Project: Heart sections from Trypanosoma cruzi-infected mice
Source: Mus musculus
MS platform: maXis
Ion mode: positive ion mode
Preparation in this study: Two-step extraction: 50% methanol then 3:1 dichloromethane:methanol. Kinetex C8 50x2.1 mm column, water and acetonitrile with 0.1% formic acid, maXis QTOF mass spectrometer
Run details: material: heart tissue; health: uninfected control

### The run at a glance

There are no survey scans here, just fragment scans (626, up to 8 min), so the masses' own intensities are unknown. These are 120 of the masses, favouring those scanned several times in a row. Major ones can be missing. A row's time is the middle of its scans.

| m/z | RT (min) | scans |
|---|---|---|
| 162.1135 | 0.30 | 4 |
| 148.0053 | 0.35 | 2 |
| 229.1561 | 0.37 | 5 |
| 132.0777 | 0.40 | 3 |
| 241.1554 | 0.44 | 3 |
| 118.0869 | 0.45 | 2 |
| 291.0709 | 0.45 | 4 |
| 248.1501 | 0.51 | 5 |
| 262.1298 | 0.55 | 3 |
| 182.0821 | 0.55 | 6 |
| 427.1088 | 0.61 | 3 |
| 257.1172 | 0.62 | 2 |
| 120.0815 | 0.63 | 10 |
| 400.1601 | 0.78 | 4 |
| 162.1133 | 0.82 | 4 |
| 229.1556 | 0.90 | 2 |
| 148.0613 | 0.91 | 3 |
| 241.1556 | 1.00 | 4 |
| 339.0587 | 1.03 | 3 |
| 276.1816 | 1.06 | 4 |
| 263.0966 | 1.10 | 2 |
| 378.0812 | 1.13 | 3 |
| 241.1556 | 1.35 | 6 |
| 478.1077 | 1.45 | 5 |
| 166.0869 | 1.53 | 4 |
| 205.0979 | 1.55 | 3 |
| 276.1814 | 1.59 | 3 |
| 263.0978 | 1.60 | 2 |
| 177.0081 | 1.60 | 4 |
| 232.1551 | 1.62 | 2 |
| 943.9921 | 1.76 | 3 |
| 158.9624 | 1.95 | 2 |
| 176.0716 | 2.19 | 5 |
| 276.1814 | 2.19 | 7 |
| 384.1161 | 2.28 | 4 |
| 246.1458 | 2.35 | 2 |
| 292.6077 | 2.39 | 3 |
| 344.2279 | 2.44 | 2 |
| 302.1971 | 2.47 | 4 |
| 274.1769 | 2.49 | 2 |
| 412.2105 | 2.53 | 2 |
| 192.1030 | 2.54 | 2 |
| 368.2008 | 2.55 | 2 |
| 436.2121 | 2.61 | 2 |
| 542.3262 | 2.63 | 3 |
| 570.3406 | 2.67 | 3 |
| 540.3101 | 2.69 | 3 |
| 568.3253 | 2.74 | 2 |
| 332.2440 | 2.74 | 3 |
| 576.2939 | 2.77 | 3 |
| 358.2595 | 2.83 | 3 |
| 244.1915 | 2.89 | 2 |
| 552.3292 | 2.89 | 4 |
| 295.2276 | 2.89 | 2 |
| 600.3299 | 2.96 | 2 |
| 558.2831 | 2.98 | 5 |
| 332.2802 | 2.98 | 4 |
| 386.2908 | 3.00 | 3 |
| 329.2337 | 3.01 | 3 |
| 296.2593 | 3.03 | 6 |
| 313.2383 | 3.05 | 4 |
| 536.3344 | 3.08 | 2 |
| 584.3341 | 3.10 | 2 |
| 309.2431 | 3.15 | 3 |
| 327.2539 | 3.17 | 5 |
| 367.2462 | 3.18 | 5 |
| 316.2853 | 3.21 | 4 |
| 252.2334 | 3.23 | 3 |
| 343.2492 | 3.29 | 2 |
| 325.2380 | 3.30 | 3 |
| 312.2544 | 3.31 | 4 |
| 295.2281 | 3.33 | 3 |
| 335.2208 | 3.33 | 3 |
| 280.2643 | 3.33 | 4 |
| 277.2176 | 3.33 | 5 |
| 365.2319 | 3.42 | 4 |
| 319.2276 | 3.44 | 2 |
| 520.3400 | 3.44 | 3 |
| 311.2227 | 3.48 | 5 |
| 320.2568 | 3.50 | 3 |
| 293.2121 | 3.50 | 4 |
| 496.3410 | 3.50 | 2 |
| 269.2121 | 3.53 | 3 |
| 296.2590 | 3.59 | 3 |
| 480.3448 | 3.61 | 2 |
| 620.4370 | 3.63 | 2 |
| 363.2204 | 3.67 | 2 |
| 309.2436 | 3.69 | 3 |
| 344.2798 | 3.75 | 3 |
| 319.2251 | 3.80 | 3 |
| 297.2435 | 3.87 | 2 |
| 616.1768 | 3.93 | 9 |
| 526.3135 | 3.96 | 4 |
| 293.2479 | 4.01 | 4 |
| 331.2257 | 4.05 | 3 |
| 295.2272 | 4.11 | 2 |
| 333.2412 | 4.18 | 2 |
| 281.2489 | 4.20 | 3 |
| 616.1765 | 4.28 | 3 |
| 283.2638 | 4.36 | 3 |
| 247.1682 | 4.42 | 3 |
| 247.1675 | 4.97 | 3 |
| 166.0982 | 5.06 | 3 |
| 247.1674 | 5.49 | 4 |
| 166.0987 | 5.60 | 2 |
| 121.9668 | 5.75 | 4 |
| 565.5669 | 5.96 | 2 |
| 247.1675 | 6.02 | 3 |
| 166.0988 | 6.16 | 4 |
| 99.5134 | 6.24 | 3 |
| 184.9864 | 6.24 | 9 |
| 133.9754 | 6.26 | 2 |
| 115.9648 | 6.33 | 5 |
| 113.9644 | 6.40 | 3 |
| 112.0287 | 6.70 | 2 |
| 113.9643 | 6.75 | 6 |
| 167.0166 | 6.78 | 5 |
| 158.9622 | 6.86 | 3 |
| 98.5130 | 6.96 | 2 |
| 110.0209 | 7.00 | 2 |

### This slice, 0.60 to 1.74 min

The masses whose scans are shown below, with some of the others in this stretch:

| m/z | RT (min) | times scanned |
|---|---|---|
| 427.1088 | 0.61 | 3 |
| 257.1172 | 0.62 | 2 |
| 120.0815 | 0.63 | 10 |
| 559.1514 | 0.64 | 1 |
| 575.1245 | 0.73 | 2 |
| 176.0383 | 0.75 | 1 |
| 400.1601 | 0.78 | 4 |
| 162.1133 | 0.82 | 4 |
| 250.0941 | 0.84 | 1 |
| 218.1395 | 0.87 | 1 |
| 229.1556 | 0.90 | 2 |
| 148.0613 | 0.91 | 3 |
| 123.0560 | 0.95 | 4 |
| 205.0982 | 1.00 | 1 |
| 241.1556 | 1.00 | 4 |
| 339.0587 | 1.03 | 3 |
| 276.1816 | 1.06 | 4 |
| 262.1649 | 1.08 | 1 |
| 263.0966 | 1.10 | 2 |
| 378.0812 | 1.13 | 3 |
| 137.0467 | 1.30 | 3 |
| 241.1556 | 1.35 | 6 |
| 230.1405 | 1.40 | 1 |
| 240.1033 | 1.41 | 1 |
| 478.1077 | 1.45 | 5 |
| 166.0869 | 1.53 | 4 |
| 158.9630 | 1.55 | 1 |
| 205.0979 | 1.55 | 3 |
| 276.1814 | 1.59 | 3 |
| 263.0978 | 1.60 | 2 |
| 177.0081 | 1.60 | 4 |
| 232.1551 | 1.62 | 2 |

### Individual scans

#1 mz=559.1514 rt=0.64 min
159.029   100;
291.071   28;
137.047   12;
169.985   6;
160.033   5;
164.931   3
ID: The ion is C20H24N8NaO10+. A better scan would help confirm this. Confidence 0.97.
Assigned peaks:
- 169.985: C4N3O5+

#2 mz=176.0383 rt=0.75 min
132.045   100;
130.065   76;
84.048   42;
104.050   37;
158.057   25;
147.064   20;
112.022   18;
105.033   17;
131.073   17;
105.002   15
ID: Precursor loses CH2O2 + H2O to 112.022.

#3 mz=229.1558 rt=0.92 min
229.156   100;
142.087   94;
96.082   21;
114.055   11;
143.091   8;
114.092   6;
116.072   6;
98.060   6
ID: [M]+ of C11H21N2O3; best candidate, uncertain: Tmap, CC(C(=O)N1CCCC1C(=O)[O-])[N+](C)(C)C. Confidence 0.69.
Candidates, with the chance of each:
- Tmap, CC(C(=O)N1CCCC1C(=O)[O-])[N+](C)(C)C as [M]+ 69%
- C[N+](C)(C)CCC(=O)N1CCCC1C(=O)O as [M]+ (in silico) 3%
- none of these 28%
Assigned peaks:
- 229.156: precursor
- 142.087: C7H12NO2+ (C4H9NO lost)
- 116.072: C5H10NO2+
- 114.092: C6H12NO+
- 114.055: C5H8NO2+
- 98.060: C5H8NO+
- 96.082: C6H10N+

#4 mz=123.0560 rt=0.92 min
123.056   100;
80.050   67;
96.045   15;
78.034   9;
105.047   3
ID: Likely Nicotinamide, NC(=O)c1cccnc1 (C6H6N2O, [M+H]+). Confidence 0.90.
Candidates for C6H6N2O [M+H]+, with the chance of each:
- Nicotinamide, NC(=O)c1cccnc1 90%
- none of these 10%
Assigned peaks:
- 123.056: precursor
- 105.047: C6H5N2+ (H2O lost)
- 96.045: C5H6NO+ (HCN lost)
- 80.050: C5H6N+ (HNCO lost)
- 78.034: C5H4N+ (CH3NO lost)

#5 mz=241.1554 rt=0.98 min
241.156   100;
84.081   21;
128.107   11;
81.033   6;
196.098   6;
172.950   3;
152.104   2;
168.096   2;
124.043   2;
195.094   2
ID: Tentative composition C12H21N2O3+. Confidence 0.59.
Assigned peaks:
- 241.156: precursor
- 196.098: C10H14NO3+ (C2H7N lost)
- 128.107: C7H14NO+
- 84.081: C5H10N+
- 81.033: C5H5O+

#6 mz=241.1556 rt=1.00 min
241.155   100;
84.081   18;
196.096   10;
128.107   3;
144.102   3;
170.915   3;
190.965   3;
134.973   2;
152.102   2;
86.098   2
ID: Tentative composition C12H21N2O3+. A better scan would help confirm this.

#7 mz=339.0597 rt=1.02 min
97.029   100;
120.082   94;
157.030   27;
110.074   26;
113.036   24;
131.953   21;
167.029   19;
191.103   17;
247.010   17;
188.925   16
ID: Small ions: 120.082 C8H10N+.

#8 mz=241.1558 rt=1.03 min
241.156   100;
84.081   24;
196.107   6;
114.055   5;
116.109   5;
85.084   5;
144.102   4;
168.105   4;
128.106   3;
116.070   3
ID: Likely formula C12H20N2O3 ([M+H]+, ion C12H21N2O3+). A better scan would help confirm this. Confidence 0.71.
Assigned peaks:
- 241.156: precursor
- 144.102: C7H14NO2+ (C5H7NO lost)
- 116.109: C6H14NO+
- 116.070: C5H10NO2+
- 114.055: C5H8NO2+
- 84.081: C5H10N+

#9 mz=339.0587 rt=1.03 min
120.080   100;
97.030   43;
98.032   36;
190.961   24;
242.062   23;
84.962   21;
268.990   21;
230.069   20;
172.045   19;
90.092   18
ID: Small ions: 90.092 C4H12NO+.

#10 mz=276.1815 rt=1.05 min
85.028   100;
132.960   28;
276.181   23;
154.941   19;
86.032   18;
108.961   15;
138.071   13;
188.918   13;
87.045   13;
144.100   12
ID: Tentative composition C13H26NO5+. A better scan would help confirm this. Much of the strong signal is not assigned to this ion.

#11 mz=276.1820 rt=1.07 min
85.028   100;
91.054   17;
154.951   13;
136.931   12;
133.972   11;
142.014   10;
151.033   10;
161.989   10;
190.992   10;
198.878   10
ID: Tentative composition C13H26NO5+. A better scan would help confirm this. Confidence 0.77.
Assigned peaks:
- 91.054: C7H7+
- 85.028: C4H5O2+

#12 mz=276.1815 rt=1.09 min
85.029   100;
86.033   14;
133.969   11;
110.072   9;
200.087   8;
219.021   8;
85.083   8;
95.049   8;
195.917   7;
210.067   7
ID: Tentative composition C13H26NO5+. A better scan would help confirm this. Confidence 0.78.
Assigned peaks:
- 95.049: C6H7O+
- 85.029: C4H5O2+

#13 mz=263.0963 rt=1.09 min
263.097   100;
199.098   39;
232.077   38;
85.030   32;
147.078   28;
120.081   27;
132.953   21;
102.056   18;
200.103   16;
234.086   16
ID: Tentative composition C12H15N4OS+. A better scan would help confirm this.

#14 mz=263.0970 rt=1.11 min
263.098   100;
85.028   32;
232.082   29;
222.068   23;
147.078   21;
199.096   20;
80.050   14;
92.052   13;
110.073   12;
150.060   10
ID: Tentative composition C12H15N4OS+.

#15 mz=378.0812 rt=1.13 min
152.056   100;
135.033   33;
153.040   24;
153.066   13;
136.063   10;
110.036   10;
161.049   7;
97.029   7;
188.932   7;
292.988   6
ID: Tentative composition C11H17N5O8P+. Confidence 0.58.
Candidates for C11H16N5O8P [M+H]+, with the chance of each:
- CC1(O)C(O)C(COP(=O)(O)O)OC1n1cnc2c(=O)[nH]c(N)nc21 5%
- COP(=O)(O)OCC1OC(n2cnc3c(=O)[nH]c(N)nc32)C(O)C1O 4%
- COC1C(OP(=O)(O)O)C(CO)OC1n1cnc2c(=O)[nH]c(N)nc21 4%
- COP(=O)(O)OC1C(O)C(CO)OC1n1cnc2c(=O)[nH]c(N)nc21 4%
- COC1C(COP(=O)(O)O)OC(n2cnc3c(=O)[nH]c(N)nc32)C1O 3%
- none of these 80%
Assigned peaks:
- 153.066: C7H9N2O2+
- 97.029: C5H5O2+

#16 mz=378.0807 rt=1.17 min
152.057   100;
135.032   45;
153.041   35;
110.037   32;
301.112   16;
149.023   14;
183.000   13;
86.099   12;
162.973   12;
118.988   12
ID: Tentative composition C11H17N5O8P+. Confidence 0.58.
Candidates for C11H16N5O8P [M+H]+, with the chance of each:
- CC1(O)C(O)C(COP(=O)(O)O)OC1n1cnc2c(=O)[nH]c(N)nc21 13%
- Nc1nc2c(ncn2C2OC(CO)C(OCP(=O)(O)O)C2O)c(=O)[nH]1 7%
- COP(=O)(O)OCC1OC(n2cnc3c(=O)[nH]c(N)nc32)C(O)C1O 4%
- COP(=O)(O)OC1C(O)C(CO)OC1n1cnc2c(=O)[nH]c(N)nc21 3%
- none of these 73%

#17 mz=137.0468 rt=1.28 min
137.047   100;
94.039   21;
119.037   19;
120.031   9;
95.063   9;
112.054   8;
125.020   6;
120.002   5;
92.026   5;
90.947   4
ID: Likely formula C5H4N4O ([M+H]+, ion C5H5N4O+). Confidence 0.74.
Candidates for C5H4N4O [M+H]+, with the chance of each:
- 2-Hydroxypurine, O=c1ncc2[nH]cnc2[nH]1 15%
- 8H-purin-2-ol, Oc1ncc2c(n1)=NCN=2 5%
- 9-hydroxypurine, On1cnc2cncnc21 4%
- none of these 76%
Assigned peaks:
- 137.047: precursor
- 119.037: C5H3N4+ (H2O lost)
- 94.039: C4H4N3+ (HNCO lost)
- 92.026: C4H2N3+ (CH3NO lost)

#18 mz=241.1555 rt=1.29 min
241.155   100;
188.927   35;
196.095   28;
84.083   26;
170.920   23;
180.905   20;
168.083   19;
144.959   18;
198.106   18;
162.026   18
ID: Small ions: 84.083 C5H10N+.

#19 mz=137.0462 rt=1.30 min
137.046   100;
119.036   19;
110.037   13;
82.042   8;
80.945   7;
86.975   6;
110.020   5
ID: Likely formula C5H4N4O ([M+H]+, ion C5H5N4O+). Confidence 0.84.
Assigned peaks:
- 137.046: precursor
- 119.036: C5H3N4+ (H2O lost)
- 110.037: C4H4N3O+ (HCN lost)
- 82.042: C3H4N3+ (C2HNO lost)

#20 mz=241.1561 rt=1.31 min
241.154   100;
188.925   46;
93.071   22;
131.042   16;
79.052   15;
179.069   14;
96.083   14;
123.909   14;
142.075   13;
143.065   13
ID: Small ions: 93.071 C7H9+.

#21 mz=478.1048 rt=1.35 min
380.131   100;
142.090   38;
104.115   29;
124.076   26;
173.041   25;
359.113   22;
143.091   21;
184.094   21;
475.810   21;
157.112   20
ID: Precursor loses H3PO4 to 380.131.

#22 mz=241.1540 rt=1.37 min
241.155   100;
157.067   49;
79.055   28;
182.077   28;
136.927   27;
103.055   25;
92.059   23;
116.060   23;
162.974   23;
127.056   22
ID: Small ions: 79.055 C6H7+.

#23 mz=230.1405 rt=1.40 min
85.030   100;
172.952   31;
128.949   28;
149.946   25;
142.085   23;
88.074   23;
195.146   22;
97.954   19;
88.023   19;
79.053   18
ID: Tentative composition C11H20NO4+. A better scan would help confirm this. Much of the strong signal is not assigned to this ion.

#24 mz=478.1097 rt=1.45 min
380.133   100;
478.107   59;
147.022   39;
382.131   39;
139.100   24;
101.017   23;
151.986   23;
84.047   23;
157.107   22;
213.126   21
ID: Precursor loses H3PO4 to 380.133.

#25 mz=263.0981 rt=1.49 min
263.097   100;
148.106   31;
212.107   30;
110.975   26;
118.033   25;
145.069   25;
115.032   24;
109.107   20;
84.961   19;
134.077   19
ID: Tentative composition C12H15N4OS+. A better scan would help confirm this.

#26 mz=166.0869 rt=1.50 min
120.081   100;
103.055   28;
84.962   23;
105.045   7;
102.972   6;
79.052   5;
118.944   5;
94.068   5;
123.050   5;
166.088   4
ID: [M+H]+ of C9H11NO2; best candidate, uncertain: Phenylalanine, NC(Cc1ccccc1)C(=O)O. A better scan would help confirm this. Confidence 0.65.
Candidates for C9H11NO2 [M+H]+, with the chance of each:
- Phenylalanine, NC(Cc1ccccc1)C(=O)O 65%
- none of these 35%
Assigned peaks:
- 166.088: precursor
- 120.081: C8H10N+ (CH2O2 lost)
- 103.055: C8H7+ (CH5NO2 lost)

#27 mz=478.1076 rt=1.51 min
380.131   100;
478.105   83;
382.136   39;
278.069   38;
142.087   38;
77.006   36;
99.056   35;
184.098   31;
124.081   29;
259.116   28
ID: Precursor loses H3PO4 to 380.131. Small ions: 99.056 C4H7N2O+.

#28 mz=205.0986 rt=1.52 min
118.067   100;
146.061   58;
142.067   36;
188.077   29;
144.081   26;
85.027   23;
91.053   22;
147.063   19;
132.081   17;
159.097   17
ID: Likely formula C11H12N2O2 ([M+H]+, ion C11H13N2O2+). Confidence 0.85.
Candidates for C11H12N2O2 [M+H]+, with the chance of each:
- Tryptophan, NC(Cc1c[nH]c2ccccc12)C(=O)O 26%
- none of these 74%
Assigned peaks:
- 146.061: C9H8NO+ (C2H5NO lost)
- 144.081: C10H10N+ (CH3NO2 lost)
- 142.067: C10H8N+ (CH5NO2 lost)
- 132.081: C9H10N+ (C2H3NO2 lost)
- 118.067: C8H8N+ (C3H5NO2 lost)
- 91.053: C7H7+

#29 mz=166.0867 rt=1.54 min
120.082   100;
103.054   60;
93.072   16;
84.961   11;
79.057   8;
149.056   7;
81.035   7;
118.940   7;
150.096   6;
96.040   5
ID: Likely Phenylalanine, NC(Cc1ccccc1)C(=O)O (C9H11NO2, [M+H]+). A better scan would help confirm this. Confidence 0.73.
Candidates for C9H11NO2 [M+H]+, with the chance of each:
- Phenylalanine, NC(Cc1ccccc1)C(=O)O 73%
- none of these 27%
Assigned peaks:
- 120.082: C8H10N+ phenylalanine immonium
- 103.054: C8H7+ (CH5NO2 lost)
- 93.072: C7H9+ (piece *Cc1ccccc1)
- 81.035: C5H5O+ (C4H7NO lost)

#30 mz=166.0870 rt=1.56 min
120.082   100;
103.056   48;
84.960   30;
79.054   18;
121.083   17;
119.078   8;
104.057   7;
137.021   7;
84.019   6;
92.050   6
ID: Likely Phenylalanine, NC(Cc1ccccc1)C(=O)O (C9H11NO2, [M+H]+). Confidence 0.89.
Candidates for C9H11NO2 [M+H]+, with the chance of each:
- Phenylalanine, NC(Cc1ccccc1)C(=O)O 89%
- none of these 11%
Assigned peaks:
- 120.082: C8H10N+ phenylalanine immonium
- 103.056: C8H7+ (CH5NO2 lost)
- 92.050: C6H6N+ (C3H6O2 lost)
- 79.054: C6H7+ (piece *c1ccccc1)

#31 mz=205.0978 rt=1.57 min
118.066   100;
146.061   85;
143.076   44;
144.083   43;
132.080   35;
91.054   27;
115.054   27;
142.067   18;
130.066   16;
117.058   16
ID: [M+H]+ of C11H12N2O2; best candidate, uncertain: Tryptophan, NC(Cc1c[nH]c2ccccc12)C(=O)O. Confidence 0.68. Class: Indoles and derivatives.
Candidates for C11H12N2O2 [M+H]+, with the chance of each:
- Tryptophan, NC(Cc1c[nH]c2ccccc12)C(=O)O 68%
- none of these 32%
Assigned peaks:
- 146.061: C9H8NO+ (C2H5NO lost)
- 144.083: C10H10N+ (CH3NO2 lost)
- 142.067: C10H8N+ (CH5NO2 lost)
- 132.080: C9H10N+ (C2H3NO2 lost)
- 130.066: C9H8N+ (C2H5NO2 lost)
- 118.066: C8H8N+ (C3H5NO2 lost)
- 115.054: C9H7+ (C2H6N2O2 lost)
- 91.054: C7H7+

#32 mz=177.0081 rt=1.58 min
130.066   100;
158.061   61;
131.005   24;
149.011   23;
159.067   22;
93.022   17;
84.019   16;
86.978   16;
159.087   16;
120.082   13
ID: Not annotated.

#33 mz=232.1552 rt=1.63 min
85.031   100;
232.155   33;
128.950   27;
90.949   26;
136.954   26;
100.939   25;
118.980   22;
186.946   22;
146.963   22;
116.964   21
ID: The ion is C11H22NO4+. A better scan would help confirm this. Much of the strong signal is not assigned to this ion.

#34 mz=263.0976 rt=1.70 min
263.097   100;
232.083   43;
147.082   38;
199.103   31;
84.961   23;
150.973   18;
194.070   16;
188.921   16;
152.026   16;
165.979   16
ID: The ion is C12H15N4OS+. A better scan would help confirm this.

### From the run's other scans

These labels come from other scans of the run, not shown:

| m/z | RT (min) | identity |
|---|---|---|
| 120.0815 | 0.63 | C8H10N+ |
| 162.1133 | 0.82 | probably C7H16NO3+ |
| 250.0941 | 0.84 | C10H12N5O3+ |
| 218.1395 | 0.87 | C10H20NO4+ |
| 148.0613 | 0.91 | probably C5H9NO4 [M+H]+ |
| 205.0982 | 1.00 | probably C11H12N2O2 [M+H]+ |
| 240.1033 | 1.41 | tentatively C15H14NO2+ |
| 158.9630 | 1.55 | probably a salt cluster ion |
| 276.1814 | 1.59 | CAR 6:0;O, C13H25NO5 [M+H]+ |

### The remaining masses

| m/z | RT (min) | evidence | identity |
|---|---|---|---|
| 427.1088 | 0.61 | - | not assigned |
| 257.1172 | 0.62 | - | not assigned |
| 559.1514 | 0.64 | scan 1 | probably C20H24N8NaO10+ |
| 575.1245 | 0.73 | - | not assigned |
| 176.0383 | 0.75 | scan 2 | not assigned |
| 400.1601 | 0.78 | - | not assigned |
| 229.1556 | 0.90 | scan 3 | tentatively Tmap, C11H21N2O3 [M]+ |
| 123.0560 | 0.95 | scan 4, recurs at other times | likely Nicotinamide, C6H6N2O [M+H]+ (perhaps background, or a peak's tail) |
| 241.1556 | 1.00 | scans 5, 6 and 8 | probably C12H20N2O3 [M+H]+ |
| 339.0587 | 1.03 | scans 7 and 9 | not assigned |
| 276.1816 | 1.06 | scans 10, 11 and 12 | tentatively C13H26NO5+ (the spectrum may be mixed) |
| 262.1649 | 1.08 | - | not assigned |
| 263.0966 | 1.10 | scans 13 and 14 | tentatively C12H15N4OS+ |
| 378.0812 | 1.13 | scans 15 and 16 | tentatively C11H17N5O8P+ |
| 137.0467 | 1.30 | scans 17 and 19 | probably C5H4N4O [M+H]+ |
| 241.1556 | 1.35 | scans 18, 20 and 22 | not assigned |
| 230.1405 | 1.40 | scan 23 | tentatively C11H20NO4+ (the spectrum may be mixed) |
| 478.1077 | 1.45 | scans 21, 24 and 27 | not assigned |
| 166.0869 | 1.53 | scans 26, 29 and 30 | likely Phenylalanine, C9H11NO2 [M+H]+ |
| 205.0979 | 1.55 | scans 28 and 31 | tentatively Tryptophan, C11H12N2O2 [M+H]+ |
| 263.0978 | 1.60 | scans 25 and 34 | tentatively C12H15N4OS+ |
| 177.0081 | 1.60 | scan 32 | not assigned |
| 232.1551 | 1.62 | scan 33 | probably C11H22NO4+ (the spectrum may be mixed) |